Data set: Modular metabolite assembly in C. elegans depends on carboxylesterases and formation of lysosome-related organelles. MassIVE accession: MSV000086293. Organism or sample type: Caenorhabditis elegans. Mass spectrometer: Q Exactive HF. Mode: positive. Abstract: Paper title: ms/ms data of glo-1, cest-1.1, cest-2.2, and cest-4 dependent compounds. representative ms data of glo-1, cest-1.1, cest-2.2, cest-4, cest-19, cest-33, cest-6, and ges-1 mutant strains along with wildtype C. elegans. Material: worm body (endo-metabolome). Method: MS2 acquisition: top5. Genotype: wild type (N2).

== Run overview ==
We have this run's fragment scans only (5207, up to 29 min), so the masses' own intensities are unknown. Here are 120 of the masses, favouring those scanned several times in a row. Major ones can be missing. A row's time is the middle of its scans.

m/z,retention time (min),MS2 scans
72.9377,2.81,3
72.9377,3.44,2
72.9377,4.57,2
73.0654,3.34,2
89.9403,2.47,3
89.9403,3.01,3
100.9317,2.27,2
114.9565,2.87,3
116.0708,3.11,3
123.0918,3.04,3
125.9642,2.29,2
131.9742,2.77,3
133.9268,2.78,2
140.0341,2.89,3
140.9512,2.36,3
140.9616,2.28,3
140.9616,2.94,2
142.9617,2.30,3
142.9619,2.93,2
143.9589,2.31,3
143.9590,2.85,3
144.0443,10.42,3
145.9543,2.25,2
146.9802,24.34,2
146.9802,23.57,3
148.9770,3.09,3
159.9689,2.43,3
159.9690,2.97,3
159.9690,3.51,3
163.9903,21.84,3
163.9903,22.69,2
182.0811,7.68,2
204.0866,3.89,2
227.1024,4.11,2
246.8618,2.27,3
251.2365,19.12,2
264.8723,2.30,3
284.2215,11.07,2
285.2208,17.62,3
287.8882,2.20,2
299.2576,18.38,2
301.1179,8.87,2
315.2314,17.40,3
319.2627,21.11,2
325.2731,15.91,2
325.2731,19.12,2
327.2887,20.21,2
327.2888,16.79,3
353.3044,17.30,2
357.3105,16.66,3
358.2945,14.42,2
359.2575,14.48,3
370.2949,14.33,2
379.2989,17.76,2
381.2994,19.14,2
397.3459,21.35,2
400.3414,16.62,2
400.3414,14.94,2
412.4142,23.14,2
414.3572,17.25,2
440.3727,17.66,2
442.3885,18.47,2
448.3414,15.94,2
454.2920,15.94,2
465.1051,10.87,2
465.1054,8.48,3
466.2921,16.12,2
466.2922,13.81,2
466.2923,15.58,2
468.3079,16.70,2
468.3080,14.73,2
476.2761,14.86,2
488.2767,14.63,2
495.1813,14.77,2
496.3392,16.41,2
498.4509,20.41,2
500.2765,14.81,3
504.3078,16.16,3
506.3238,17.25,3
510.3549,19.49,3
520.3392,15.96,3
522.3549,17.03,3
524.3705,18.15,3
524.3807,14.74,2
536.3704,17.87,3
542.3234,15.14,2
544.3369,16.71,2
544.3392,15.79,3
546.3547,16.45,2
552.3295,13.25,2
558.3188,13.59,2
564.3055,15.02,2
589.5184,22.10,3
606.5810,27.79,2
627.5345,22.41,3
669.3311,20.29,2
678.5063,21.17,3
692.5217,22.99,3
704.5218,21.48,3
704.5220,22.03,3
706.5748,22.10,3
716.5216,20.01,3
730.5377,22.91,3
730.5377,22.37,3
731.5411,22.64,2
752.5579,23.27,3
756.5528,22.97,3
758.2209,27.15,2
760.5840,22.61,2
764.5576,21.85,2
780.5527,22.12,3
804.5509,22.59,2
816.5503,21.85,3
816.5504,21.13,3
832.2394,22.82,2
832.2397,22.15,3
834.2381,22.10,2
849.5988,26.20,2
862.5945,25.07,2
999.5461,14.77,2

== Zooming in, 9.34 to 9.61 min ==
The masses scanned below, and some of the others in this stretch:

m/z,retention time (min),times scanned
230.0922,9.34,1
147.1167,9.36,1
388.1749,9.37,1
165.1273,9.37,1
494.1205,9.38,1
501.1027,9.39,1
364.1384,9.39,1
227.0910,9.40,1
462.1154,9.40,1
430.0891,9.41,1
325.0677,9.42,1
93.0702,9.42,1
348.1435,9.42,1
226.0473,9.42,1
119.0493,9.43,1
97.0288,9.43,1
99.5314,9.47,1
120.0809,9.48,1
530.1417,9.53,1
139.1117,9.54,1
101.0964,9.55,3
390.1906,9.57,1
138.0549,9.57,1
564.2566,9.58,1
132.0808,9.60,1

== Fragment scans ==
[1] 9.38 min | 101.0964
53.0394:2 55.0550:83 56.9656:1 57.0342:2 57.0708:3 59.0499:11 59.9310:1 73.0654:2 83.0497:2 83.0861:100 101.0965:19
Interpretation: C6H13O+; most likely C6H12O as [M+H]+. No structure assigned. (p = 0.74).
Peaks:
101.0965: precursor
83.0861: C6H11+ (loss of H2O)
59.0499: C3H7O+ (loss of C3H6)
55.0550: C4H7+ (loss of C2H6O)

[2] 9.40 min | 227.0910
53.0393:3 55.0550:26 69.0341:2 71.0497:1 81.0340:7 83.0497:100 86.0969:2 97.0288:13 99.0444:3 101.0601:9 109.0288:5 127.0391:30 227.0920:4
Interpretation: Ion formula C11H15O5+; adduct and structure open. (p = 1.00).
Peaks:
227.0920: precursor
127.0391: C6H7O3+
109.0288: C6H5O2+
101.0601: C5H9O2+
97.0288: C5H5O2+
83.0497: C5H7O+
81.0340: C5H5O+
55.0550: C4H7+

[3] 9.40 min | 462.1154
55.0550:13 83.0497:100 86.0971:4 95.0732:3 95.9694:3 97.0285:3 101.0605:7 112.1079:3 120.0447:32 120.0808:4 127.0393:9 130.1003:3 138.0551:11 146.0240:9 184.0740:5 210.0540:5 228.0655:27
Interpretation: Ion formula probably C18H25NO11P+. (p = 0.68).
Peaks:
228.0655: C13H10NO3+
210.0540: C6H13NO5P+
184.0740: C5H15NO4P+
138.0551: C7H8NO2+
127.0393: C6H7O3+
120.0447: C7H6NO+
101.0605: C5H9O2+
86.0971: C5H12N+
83.0497: C5H7O+
55.0550: C4H7+

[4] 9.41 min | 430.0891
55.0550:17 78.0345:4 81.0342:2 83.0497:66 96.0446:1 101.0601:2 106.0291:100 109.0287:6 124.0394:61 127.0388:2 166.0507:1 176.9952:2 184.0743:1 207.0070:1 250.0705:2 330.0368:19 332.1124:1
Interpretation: Fragments with one fitting formula: 124.0394 C6H6NO2+, 109.0287 C6H5O2+, 83.0497 C5H7O+.

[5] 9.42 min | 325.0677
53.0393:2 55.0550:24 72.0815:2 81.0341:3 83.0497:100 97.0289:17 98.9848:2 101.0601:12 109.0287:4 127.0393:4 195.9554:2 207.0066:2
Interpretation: Candidate ion formulas, none certain: C11H18O9P+, score 0.58; C16H14NaO6+, score 0.31; C13H18KO7+, score 0.09. If right, neutral C11H17O9P, [M+H]+. If C11H18O9P+: assigned ions: 127.0393 C6H7O3+, 101.0601 C5H9O2+, 97.0289 C5H5O2+, 83.0497 C5H7O+, 55.0550 C4H7+.

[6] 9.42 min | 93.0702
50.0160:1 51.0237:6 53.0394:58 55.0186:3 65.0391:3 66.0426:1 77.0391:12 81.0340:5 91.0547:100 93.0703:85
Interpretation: Ion formula C7H9+; adduct and structure open.

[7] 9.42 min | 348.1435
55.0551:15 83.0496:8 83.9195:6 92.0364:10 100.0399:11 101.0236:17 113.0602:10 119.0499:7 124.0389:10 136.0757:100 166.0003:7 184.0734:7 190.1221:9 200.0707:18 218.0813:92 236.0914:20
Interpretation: Ion formula probably C18H22NO6+. (p = 0.87).
Peaks:
218.0813: C12H12NO3+
200.0707: C12H10NO2+
136.0757: C8H10NO+
124.0389: C6H6NO2+
119.0499: C8H7O+
113.0602: C6H9O2+
101.0236: C4H5O3+
100.0399: C4H6NO2+
83.0496: C5H7O+
55.0551: C4H7+

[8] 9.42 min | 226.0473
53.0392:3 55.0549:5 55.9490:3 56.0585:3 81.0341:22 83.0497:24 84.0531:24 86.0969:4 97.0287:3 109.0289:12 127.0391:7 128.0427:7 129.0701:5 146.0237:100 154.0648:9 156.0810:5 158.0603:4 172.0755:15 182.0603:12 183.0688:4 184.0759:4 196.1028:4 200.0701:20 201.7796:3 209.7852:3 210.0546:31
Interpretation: C11H9NNaO3+; most likely C11H9NO3 as [M+Na]+. No structure assigned. Another ion of the same compound would help confirm this. (p = 0.89).
Peaks:
129.0701: C10H9+ (loss of CNNaO3)
127.0391: C6H7O3+ (loss of C5H2NNa)
109.0289: C6H5O2+
83.0497: C5H7O+
81.0341: C5H5O+

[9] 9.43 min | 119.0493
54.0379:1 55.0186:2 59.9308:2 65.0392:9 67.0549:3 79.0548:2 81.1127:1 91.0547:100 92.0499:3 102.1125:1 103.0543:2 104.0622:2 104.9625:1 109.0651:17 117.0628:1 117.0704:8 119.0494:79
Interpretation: Ion formula C8H7O+; adduct and structure open. (p = 1.00).
Peaks:
119.0494: precursor
91.0547: C7H7+ (loss of CO)
65.0392: C5H5+ (loss of C3H2O)

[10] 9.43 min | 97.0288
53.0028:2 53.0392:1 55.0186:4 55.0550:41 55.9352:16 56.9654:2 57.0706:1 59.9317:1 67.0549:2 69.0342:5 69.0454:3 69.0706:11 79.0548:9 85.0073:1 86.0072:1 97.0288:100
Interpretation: C5H5O2+; most likely C5H4O2 as [M+H]+. No structure assigned.

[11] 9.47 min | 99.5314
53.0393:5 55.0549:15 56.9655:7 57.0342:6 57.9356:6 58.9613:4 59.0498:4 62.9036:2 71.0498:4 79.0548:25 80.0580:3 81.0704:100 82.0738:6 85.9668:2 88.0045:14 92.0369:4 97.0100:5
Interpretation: Unknown.

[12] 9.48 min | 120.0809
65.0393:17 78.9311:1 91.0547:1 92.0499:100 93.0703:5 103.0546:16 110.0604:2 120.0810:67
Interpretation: Ion formula C8H10N+; adduct and structure open. (p = 1.00).
Peaks:
120.0810: precursor
103.0546: C8H7+ (loss of NH3)
93.0703: C7H9+ (loss of HCN)
92.0499: C6H6N+ (loss of C2H4)
65.0393: C5H5+ (loss of C3H5N)

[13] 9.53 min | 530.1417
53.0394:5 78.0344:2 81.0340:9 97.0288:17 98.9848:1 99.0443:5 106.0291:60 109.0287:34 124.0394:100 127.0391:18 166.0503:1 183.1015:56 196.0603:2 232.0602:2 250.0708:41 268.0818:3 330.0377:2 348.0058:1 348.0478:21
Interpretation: Fragments with one fitting formula: 127.0391 C6H7O3+, 124.0394 C6H6NO2+, 109.0287 C6H5O2+, 97.0288 C5H5O2+, 81.0340 C5H5O+.

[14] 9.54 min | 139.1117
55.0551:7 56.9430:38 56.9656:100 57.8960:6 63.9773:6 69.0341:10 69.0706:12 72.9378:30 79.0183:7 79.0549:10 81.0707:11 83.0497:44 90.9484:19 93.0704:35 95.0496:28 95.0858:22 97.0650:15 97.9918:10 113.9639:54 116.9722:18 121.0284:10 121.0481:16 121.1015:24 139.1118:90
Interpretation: Ion formula C9H15O+; adduct and structure open.

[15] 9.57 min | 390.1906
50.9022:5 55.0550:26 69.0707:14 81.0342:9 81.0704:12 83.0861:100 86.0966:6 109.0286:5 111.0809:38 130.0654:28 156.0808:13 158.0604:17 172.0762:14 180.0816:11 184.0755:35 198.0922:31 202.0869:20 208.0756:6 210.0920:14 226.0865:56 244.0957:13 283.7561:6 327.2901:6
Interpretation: Candidate ion formulas, none certain: C21H28NO6+, score 0.73. If C21H28NO6+: fragment formulas: 226.0865 C14H12NO2+, 210.0920 C14H12NO+, 208.0756 C14H10NO+, 202.0869 C12H12NO2+, 198.0922 C13H12NO+, 184.0755 C12H10NO+, 180.0816 C13H10N+, 172.0762 C11H10NO+, 158.0604 C10H8NO+, 156.0808 C11H10N+, 111.0809 C7H11O+, 109.0286 C6H5O2+, 83.0861 C6H11+, 81.0704 C6H9+, 81.0342 C5H5O+, 69.0707 C5H9+, 55.0550 C4H7+.

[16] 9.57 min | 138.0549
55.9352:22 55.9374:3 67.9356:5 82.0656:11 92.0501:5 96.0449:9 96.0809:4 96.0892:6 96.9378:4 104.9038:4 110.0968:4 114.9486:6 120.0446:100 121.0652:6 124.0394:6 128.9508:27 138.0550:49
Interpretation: Ion formula C7H8NO2+; adduct and structure open. (p = 1.00).
Peaks:
138.0550: precursor
124.0394: C6H6NO2+ (loss of CH2)
120.0446: C7H6NO+ (loss of H2O)
96.0449: C5H6NO+ (loss of C2H2O)
92.0501: C6H6N+ (loss of CH2O2)
82.0656: C5H8N+ (loss of C2O2)

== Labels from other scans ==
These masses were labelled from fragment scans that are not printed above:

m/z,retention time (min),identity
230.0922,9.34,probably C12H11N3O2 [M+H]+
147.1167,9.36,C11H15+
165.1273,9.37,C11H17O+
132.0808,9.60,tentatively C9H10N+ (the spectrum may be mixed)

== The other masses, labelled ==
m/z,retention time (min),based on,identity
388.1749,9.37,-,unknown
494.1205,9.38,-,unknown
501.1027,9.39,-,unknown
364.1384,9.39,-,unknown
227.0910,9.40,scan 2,C11H15O5+
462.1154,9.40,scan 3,tentatively C18H25NO11P+
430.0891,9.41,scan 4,unknown
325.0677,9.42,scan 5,unknown
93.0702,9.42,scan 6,probably C7H9+
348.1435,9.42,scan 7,tentatively C18H22NO6+
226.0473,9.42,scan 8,probably C11H9NO3 [M+Na]+
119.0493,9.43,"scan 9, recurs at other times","C8H7O+ (perhaps background, or a peak's tail)"
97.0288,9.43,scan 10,probably C5H4O2 [M+H]+
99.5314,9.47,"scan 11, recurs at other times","unknown (perhaps background, or a peak's tail)"
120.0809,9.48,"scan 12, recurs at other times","C8H10N+ (perhaps background, or a peak's tail)"
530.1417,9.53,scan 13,unknown
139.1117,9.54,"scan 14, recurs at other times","probably C9H15O+ (perhaps background, or a peak's tail)"
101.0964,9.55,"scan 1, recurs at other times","probably C6H12O [M+H]+ (perhaps background, or a peak's tail)"
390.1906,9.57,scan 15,unknown
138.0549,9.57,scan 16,C7H8NO2+
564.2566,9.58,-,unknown